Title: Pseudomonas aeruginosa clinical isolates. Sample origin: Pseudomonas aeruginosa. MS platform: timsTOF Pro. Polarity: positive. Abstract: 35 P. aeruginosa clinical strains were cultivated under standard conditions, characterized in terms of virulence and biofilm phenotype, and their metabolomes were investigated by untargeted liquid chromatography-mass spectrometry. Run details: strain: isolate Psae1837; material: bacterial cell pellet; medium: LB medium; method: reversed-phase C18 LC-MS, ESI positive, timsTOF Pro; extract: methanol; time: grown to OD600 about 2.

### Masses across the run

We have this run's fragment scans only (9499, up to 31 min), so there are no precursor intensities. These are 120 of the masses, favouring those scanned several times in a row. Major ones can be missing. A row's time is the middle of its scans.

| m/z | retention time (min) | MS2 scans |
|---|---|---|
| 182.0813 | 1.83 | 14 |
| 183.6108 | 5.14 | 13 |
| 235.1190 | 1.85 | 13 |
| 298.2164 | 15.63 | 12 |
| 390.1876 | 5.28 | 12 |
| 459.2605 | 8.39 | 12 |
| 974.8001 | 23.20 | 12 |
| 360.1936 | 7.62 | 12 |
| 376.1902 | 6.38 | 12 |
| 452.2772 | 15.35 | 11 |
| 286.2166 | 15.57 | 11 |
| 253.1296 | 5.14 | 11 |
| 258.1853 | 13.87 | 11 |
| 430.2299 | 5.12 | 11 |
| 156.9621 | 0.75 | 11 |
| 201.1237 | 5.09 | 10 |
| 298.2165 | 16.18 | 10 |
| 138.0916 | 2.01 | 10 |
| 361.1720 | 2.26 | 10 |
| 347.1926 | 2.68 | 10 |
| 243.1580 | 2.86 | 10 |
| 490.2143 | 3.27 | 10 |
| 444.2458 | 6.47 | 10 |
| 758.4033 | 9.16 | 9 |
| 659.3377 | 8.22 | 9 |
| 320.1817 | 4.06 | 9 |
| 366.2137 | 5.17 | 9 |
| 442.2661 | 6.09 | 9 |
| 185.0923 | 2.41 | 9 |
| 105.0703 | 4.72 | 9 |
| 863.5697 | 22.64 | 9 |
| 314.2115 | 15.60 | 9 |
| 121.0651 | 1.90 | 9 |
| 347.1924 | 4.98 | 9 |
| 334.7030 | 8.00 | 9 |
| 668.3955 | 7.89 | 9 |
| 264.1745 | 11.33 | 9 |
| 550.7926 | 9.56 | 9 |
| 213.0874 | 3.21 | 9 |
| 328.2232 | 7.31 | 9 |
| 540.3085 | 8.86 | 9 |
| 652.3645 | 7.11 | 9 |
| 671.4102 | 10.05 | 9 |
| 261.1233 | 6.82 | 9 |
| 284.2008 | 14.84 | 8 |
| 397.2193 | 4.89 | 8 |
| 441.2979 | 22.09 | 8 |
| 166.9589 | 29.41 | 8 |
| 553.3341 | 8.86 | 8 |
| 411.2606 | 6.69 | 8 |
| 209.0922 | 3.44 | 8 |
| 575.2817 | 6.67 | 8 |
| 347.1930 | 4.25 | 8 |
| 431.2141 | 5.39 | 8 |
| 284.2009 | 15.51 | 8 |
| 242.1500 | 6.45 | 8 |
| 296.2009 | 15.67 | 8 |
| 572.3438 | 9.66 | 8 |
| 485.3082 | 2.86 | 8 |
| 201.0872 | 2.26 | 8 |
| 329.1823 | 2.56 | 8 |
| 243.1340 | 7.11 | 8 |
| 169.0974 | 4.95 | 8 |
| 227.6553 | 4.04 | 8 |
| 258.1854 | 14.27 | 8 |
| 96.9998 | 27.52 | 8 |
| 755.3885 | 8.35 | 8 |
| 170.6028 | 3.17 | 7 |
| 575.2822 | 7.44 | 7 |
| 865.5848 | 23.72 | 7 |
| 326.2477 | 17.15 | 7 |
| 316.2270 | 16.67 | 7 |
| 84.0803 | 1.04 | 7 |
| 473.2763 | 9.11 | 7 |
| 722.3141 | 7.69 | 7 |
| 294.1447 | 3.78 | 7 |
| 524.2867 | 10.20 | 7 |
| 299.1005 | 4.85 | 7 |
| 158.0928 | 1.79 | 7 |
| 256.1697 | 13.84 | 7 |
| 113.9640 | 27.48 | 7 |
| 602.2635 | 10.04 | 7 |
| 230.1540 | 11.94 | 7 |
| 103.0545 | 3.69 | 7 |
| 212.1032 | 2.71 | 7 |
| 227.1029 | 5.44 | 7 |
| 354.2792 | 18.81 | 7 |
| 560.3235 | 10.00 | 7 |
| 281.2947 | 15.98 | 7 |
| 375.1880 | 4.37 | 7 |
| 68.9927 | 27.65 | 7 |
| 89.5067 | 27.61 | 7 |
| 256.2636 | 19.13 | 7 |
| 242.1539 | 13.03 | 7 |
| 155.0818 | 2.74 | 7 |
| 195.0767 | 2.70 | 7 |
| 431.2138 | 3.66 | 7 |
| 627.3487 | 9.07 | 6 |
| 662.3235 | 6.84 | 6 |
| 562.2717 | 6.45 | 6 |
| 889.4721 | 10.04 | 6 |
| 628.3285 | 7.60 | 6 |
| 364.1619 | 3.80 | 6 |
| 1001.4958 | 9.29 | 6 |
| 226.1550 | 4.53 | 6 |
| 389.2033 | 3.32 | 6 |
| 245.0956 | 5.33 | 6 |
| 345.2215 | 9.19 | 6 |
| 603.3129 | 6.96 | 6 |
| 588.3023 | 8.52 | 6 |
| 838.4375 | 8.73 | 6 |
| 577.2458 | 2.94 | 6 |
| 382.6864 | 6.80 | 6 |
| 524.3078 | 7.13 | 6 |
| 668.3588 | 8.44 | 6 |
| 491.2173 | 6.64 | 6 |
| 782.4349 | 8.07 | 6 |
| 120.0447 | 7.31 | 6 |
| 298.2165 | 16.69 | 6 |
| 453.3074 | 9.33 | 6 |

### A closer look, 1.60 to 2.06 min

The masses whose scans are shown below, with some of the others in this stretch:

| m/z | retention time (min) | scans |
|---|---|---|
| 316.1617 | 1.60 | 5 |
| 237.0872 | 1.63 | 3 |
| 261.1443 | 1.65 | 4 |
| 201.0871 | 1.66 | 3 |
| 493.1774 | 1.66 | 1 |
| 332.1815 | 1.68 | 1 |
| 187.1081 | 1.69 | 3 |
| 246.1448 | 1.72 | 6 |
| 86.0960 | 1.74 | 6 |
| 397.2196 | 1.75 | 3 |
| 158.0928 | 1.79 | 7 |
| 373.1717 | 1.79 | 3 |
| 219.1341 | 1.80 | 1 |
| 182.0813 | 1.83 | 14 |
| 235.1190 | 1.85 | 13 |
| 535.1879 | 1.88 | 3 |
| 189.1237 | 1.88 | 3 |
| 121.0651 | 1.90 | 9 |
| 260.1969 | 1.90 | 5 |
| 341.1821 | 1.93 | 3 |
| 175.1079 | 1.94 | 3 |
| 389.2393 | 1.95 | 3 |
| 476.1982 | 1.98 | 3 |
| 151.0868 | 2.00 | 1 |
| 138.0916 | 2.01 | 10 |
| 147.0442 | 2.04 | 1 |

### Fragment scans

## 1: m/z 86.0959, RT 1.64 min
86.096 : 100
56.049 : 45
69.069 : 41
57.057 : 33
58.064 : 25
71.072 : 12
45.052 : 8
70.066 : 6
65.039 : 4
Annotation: Precursor loses NH3 to 69.069, C2H4 to 58.064. Small ions: 70.066 C4H8N+. No confident formula. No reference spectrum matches.

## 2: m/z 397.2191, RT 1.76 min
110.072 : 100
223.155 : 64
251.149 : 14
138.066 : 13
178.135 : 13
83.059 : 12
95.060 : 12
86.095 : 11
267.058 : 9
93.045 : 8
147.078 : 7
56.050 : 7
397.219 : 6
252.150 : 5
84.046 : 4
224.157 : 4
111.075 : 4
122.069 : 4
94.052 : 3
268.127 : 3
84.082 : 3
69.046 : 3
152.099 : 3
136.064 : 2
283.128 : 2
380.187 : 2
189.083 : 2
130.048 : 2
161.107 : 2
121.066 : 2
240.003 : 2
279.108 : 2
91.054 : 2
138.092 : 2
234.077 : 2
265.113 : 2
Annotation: Tentatively CCC(C)C(NC(=O)C(N)Cc1cnc[nH]1)C(=O)NC(CCC(N)=O)C(=O)O or a related isomer (C17H28N6O5, [M+H]+). Confidence 0.52.
Ranked candidates for C17H28N6O5 [M+H]+: 0.18 CCC(C)C(NC(=O)C(N)Cc1cnc[nH]1)C(=O)NC(CCC(N)=O)C(=O)O; 0.10 CC(C)CC(NC(=O)C(N)Cc1cnc[nH]1)C(=O)NC(CCC(N)=O)C(=O)O; 0.72 other
Fragment ions: m/z 397.219 C17H29N6O5+ (precursor); m/z 178.135 C10H16N3+; m/z 138.066 C6H8N3O+; m/z 110.072 C5H8N3+; m/z 95.060 C5H7N2+; m/z 93.045 C5H5N2+; m/z 56.050 C3H6N+

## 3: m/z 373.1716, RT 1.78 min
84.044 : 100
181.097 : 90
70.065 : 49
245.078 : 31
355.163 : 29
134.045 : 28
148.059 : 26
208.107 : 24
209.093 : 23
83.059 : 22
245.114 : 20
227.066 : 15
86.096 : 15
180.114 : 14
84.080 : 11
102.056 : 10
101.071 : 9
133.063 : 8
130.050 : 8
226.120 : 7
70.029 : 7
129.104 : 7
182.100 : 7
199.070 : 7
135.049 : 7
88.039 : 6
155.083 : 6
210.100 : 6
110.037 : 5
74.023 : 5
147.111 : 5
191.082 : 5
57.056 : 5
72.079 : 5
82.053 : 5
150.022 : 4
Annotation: Tentatively Gln-Pro-Glu, NC(=O)CCC(N)C(=O)N1CCCC1C(=O)NC(CCC(=O)O)C(=O)O or a related isomer (C15H24N4O7, [M+H]+). Confidence 0.51.
Ranked candidates for C15H24N4O7 [M+H]+: 0.37 Gln-Pro-Glu, NC(=O)CCC(N)C(=O)N1CCCC1C(=O)NC(CCC(=O)O)C(=O)O; 0.63 other
Fragment ions: m/z 355.163 C15H23N4O6+ (loss of H2O); m/z 245.114 C10H17N2O5+; m/z 245.078 C9H13N2O6+; m/z 227.066 C9H11N2O5+; m/z 226.120 C10H16N3O3+; m/z 209.093 C10H13N2O3+; m/z 191.082 C10H11N2O2+; m/z 181.097 C9H13N2O2+; m/z 180.114 C9H14N3O+; m/z 155.083 C7H11N2O2+; m/z 134.045 C4H8NO4+; m/z 130.050 C5H8NO3+; m/z 102.056 C4H8NO2+; m/z 101.071 C4H9N2O+; m/z 88.039 C3H6NO2+; m/z 86.096 C5H12N+; m/z 84.080 C5H10N+; m/z 84.044 C4H6NO+; m/z 70.065 C4H8N+; m/z 70.029 C3H4NO+

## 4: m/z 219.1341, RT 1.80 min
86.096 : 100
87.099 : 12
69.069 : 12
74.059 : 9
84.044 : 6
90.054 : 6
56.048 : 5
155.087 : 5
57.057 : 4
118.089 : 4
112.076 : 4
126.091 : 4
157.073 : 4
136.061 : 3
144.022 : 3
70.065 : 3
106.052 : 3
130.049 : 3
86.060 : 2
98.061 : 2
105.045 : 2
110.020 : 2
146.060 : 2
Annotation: C9H19N2O4+; most likely C9H18N2O4 as [M+H]+. No structure assigned. Confidence 0.93. Class: Carboxylic acids and derivatives.
Ranked candidates for C9H18N2O4 [M+H]+: 0.19 isoleucylserine, CCC(C)C(N)C(=O)NC(CO)C(=O)O; 0.81 other
Fragment ions: m/z 112.076 C6H10NO+; m/z 86.096 C5H12N+; m/z 84.044 C4H6NO+; m/z 74.059 C3H8NO+

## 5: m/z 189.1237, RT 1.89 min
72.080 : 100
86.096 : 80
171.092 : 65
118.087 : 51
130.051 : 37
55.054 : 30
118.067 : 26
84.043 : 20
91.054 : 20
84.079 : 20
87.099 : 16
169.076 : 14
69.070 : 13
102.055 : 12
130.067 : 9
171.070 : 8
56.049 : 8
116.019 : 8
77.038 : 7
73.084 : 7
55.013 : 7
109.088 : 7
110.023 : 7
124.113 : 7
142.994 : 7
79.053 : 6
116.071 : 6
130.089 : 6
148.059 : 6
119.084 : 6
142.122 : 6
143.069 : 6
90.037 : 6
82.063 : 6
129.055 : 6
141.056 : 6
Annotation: C8H17N2O3+; most likely C8H16N2O3 as [M+H]+. No structure assigned. A better scan would help confirm this. Confidence 0.81.
Ranked candidates for C8H16N2O3 [M+H]+: 0.13 Ala-Val, CC(N)C(=O)NC(C(=O)O)C(C)C; 0.05 2-(3-aminopropanoylamino)-3-methylbutanoic acid, CC(C)C(NC(=O)CCN)C(=O)O; 0.82 other
Fragment ions: m/z 130.051 C5H8NO3+ (loss of C3H9N); m/z 129.055 C6H9O3+ (loss of C2H8N2); m/z 118.087 C5H12NO2+ (loss of C3H5NO); m/z 116.071 C5H10NO2+ (loss of C3H7NO); m/z 102.055 C4H8NO2+ (loss of C4H9NO); m/z 91.054 C7H7+; m/z 86.096 C5H12N+; m/z 77.038 C6H5+; m/z 72.080 C4H10N+; m/z 69.070 C5H9+; m/z 56.049 C3H6N+; m/z 55.054 C4H7+

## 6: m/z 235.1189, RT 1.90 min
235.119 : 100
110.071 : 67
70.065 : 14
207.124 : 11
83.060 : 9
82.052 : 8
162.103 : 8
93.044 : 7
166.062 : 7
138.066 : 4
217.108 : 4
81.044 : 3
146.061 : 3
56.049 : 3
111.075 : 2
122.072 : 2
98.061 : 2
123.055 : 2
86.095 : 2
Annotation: C11H14N4O2, seen as [M+H]+. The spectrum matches Cyclo(his-pro), O=C1NC(Cc2cnc[nH]2)C(=O)N2CCCC12 (MSI level 2). Class: Carboxylic acids and derivatives.
Fragment ions: m/z 235.119 C11H15N4O2+ (precursor); m/z 207.124 C10H15N4O+ (loss of CO); m/z 166.062 C7H8N3O2+ (loss of C4H7N); m/z 162.103 C9H12N3+ (loss of C2H3NO2); m/z 138.066 C6H8N3O+ (loss of C5H7NO); m/z 123.055 C6H7N2O+; m/z 110.071 C5H8N3+; m/z 98.061 C5H8NO+; m/z 93.044 C5H5N2+; m/z 83.060 C4H7N2+; m/z 81.044 C4H5N2+; m/z 70.065 C4H8N+; m/z 56.049 C3H6N+

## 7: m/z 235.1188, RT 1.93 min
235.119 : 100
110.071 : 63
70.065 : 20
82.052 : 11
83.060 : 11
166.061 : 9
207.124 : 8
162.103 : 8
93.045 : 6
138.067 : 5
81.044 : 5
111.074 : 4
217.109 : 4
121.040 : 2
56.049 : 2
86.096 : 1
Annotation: C11H14N4O2, seen as [M+H]+. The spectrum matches Cyclo(his-pro), O=C1NC(Cc2cnc[nH]2)C(=O)N2CCCC12 (MSI level 2). (Organic acids and derivatives / Carboxylic acids and derivatives).
Fragment ions: m/z 235.119 C11H15N4O2+ (precursor); m/z 217.109 C11H13N4O+ (loss of H2O); m/z 207.124 C10H15N4O+ (loss of CO); m/z 166.061 C7H8N3O2+ (loss of C4H7N); m/z 162.103 C9H12N3+ (loss of C2H3NO2); m/z 138.067 C6H8N3O+ (loss of C5H7NO); m/z 121.040 C6H5N2O+; m/z 110.071 C5H8N3+; m/z 93.045 C5H5N2+; m/z 83.060 C4H7N2+; m/z 81.044 C4H5N2+; m/z 70.065 C4H8N+; m/z 56.049 C3H6N+

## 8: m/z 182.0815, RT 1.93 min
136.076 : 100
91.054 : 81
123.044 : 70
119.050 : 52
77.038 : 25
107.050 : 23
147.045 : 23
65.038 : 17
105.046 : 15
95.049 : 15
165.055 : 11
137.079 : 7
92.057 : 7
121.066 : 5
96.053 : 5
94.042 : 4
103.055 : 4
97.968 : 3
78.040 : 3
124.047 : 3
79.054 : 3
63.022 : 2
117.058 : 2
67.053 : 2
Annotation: C9H11NO3, seen as [M+H]+. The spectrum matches Tyrosine, NC(Cc1ccc(O)cc1)C(=O)O (MSI level 2).
Fragment ions: m/z 165.055 C9H9O3+ (loss of NH3); m/z 147.045 C9H7O2+ (loss of H2O + NH3); m/z 136.076 C8H10NO+ tyrosine immonium; m/z 123.044 C7H7O2+ (loss of C2H5NO); m/z 121.066 C8H9O+ (loss of CH3NO2); m/z 119.050 C8H7O+ (loss of CH5NO2); m/z 107.050 C7H7O+ hydroxybenzyl; m/z 103.055 C8H7+ (loss of CH5NO3); m/z 95.049 C6H7O+ (loss of C3H5NO2); m/z 91.054 C7H7+ benzyl/tropylium; m/z 77.038 C6H5+ phenyl; m/z 65.038 C5H5+

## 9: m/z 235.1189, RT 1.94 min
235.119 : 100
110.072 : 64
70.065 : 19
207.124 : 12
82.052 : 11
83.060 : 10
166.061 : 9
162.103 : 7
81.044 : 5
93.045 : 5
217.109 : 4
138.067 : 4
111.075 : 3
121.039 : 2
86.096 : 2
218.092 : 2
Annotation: Level 2: Cyclo(his-pro) | C11H14N4O2 | [M+H]+ | O=C1NC(Cc2cnc[nH]2)C(=O)N2CCCC12. Belongs to Organic acids and derivatives > Carboxylic acids and derivatives.
Fragment ions: m/z 235.119 C11H15N4O2+ (precursor); m/z 217.109 C11H13N4O+ (loss of H2O); m/z 207.124 C10H15N4O+ (loss of CO); m/z 166.061 C7H8N3O2+ (loss of C4H7N); m/z 162.103 C9H12N3+ (loss of C2H3NO2); m/z 138.067 C6H8N3O+ (loss of C5H7NO); m/z 121.039 C6H5N2O+; m/z 110.072 C5H8N3+; m/z 93.045 C5H5N2+; m/z 83.060 C4H7N2+; m/z 81.044 C4H5N2+; m/z 70.065 C4H8N+

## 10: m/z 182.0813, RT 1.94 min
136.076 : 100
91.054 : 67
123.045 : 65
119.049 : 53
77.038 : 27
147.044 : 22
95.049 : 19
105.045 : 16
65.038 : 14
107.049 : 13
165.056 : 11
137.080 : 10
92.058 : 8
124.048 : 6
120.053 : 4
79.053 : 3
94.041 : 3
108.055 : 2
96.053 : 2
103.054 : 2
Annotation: Tyrosine, C9H11NO3, [M+H]+, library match (level 2). SMILES C(N)(Cc1ccc(O)cc1)C(=O)O. (Organic acids and derivatives > Carboxylic acids and derivatives).
Fragment ions: m/z 147.044 C9H7O2+ (loss of H2O + NH3); m/z 136.076 C8H10NO+ tyrosine immonium; m/z 123.045 C7H7O2+ (loss of C2H5NO); m/z 119.049 C8H7O+ (loss of CH5NO2); m/z 107.049 C7H7O+ hydroxybenzyl; m/z 103.054 C8H7+ (loss of CH5NO3); m/z 95.049 C6H7O+ (loss of C3H5NO2); m/z 91.054 C7H7+ benzyl/tropylium; m/z 77.038 C6H5+ phenyl; m/z 65.038 C5H5+

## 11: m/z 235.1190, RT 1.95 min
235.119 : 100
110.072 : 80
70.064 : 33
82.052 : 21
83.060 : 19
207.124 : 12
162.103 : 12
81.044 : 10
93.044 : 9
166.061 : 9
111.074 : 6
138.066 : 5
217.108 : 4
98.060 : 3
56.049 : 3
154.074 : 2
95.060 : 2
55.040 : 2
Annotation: Putatively Cyclo(his-pro) (C11H14N4O2, [M+H]+): C1CCN2C(=O)C(Cc3cnc[nH]3)NC(=O)C12.
Fragment ions: m/z 235.119 C11H15N4O2+ (precursor); m/z 207.124 C10H15N4O+ (loss of CO); m/z 166.061 C7H8N3O2+ (loss of C4H7N); m/z 162.103 C9H12N3+ (loss of C2H3NO2); m/z 138.066 C6H8N3O+ (loss of C5H7NO); m/z 110.072 C5H8N3+; m/z 98.060 C5H8NO+; m/z 95.060 C5H7N2+; m/z 93.044 C5H5N2+; m/z 83.060 C4H7N2+; m/z 81.044 C4H5N2+; m/z 70.064 C4H8N+; m/z 56.049 C3H6N+

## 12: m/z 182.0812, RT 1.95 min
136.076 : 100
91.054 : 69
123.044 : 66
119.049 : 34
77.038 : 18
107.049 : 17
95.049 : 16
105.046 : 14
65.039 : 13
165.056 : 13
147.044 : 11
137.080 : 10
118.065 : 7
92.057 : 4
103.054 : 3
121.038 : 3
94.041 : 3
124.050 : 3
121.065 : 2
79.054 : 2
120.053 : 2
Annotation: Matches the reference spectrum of Tyrosine. Formula C9H11NO3, ion [M+H]+, structure NC(Cc1ccc(O)cc1)C(=O)O.
Fragment ions: m/z 165.056 C9H9O3+ (loss of NH3); m/z 147.044 C9H7O2+ (loss of H2O + NH3); m/z 136.076 C8H10NO+ tyrosine immonium; m/z 123.044 C7H7O2+ (loss of C2H5NO); m/z 121.065 C8H9O+ (loss of CH3NO2); m/z 119.049 C8H7O+ (loss of CH5NO2); m/z 118.065 C8H8N+ (loss of CH2O2 + H2O); m/z 107.049 C7H7O+ hydroxybenzyl; m/z 103.054 C8H7+ (loss of CH5NO3); m/z 95.049 C6H7O+ (loss of C3H5NO2); m/z 91.054 C7H7+ benzyl/tropylium; m/z 77.038 C6H5+ phenyl; m/z 65.039 C5H5+

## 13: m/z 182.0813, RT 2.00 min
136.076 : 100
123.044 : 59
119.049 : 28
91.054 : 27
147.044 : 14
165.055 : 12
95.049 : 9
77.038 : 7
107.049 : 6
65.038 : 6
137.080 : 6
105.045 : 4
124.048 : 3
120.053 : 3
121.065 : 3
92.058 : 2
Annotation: C9H11NO3, seen as [M+H]+. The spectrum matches Tyrosine, NC(Cc1ccc(O)cc1)C(=O)O (MSI level 2). Belongs to Carboxylic acids and derivatives.
Fragment ions: m/z 165.055 C9H9O3+ (loss of NH3); m/z 147.044 C9H7O2+ (loss of H2O + NH3); m/z 136.076 C8H10NO+ (loss of CH2O2); m/z 123.044 C7H7O2+ (loss of C2H5NO); m/z 121.065 C8H9O+ (loss of CH3NO2); m/z 119.049 C8H7O+ (loss of CH5NO2); m/z 107.049 C7H7O+ (loss of C2H5NO2); m/z 95.049 C6H7O+ (loss of C3H5NO2); m/z 91.054 C7H7+ (loss of C2H5NO3); m/z 77.038 C6H5+; m/z 65.038 C5H5+

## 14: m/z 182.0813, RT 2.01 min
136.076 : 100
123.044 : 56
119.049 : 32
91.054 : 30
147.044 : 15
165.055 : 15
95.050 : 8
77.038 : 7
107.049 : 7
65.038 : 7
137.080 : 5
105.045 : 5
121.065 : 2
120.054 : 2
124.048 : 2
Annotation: Neutral formula C9H11NO3 ([M+H]+); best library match Tyrosine, SMILES NC(Cc1ccc(O)cc1)C(=O)O.
Fragment ions: m/z 165.055 C9H9O3+ (loss of NH3); m/z 147.044 C9H7O2+ (loss of H2O + NH3); m/z 136.076 C8H10NO+ (loss of CH2O2); m/z 123.044 C7H7O2+ (loss of C2H5NO); m/z 121.065 C8H9O+ (loss of CH3NO2); m/z 119.049 C8H7O+ (loss of CH5NO2); m/z 107.049 C7H7O+ (loss of C2H5NO2); m/z 95.050 C6H7O+ (loss of C3H5NO2); m/z 91.054 C7H7+ (loss of C2H5NO3); m/z 77.038 C6H5+; m/z 65.038 C5H5+

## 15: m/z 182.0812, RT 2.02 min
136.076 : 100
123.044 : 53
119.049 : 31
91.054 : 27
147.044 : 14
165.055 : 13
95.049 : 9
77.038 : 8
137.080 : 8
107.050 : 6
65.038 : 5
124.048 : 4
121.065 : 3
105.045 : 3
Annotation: C9H11NO3, seen as [M+H]+. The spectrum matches Tyrosine, NC(Cc1ccc(O)cc1)C(=O)O (MSI level 2).
Fragment ions: m/z 165.055 C9H9O3+ (loss of NH3); m/z 147.044 C9H7O2+ (loss of H2O + NH3); m/z 136.076 C8H10NO+ (loss of CH2O2); m/z 123.044 C7H7O2+ (loss of C2H5NO); m/z 121.065 C8H9O+ (loss of CH3NO2); m/z 119.049 C8H7O+ (loss of CH5NO2); m/z 107.050 C7H7O+ (loss of C2H5NO2); m/z 95.049 C6H7O+ (loss of C3H5NO2); m/z 91.054 C7H7+ (loss of C2H5NO3); m/z 77.038 C6H5+; m/z 65.038 C5H5+

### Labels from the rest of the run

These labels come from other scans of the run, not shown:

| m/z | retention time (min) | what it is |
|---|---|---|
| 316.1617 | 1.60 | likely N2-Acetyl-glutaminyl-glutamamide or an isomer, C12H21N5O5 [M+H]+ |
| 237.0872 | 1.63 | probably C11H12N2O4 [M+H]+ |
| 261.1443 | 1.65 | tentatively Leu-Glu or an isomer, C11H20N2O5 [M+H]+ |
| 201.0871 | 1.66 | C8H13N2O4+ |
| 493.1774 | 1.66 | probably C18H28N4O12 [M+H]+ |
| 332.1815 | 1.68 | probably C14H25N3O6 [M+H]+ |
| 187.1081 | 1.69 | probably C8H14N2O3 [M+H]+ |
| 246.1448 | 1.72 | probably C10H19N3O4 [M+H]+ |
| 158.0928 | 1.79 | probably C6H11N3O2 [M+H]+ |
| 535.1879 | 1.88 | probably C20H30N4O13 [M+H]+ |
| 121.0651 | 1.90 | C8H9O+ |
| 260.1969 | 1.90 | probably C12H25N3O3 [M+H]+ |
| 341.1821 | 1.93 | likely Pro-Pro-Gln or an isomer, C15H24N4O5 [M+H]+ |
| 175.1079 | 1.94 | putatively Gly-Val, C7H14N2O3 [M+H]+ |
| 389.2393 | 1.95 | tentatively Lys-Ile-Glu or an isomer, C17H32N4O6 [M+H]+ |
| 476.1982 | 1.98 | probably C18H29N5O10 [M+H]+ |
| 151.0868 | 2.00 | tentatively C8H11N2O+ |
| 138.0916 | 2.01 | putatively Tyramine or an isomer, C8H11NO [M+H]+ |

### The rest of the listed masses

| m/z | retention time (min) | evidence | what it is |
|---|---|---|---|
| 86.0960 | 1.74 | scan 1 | not assigned |
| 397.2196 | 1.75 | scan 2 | tentatively CCC(C)C(NC(=O)C(N)Cc1cnc[nH]1)C(=O)NC(CCC(N)=O)C(=O)O or an isomer, C17H28N6O5 [M+H]+ |
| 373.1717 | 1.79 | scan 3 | tentatively Gln-Pro-Glu or an isomer, C15H24N4O7 [M+H]+ |
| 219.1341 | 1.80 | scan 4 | probably C9H18N2O4 [M+H]+ |
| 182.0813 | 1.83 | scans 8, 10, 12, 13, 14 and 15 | putatively Tyrosine, C9H11NO3 [M+H]+ |
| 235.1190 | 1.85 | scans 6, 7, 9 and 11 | putatively Cyclo(his-pro), C11H14N4O2 [M+H]+ |
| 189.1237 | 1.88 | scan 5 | probably C8H16N2O3 [M+H]+ |
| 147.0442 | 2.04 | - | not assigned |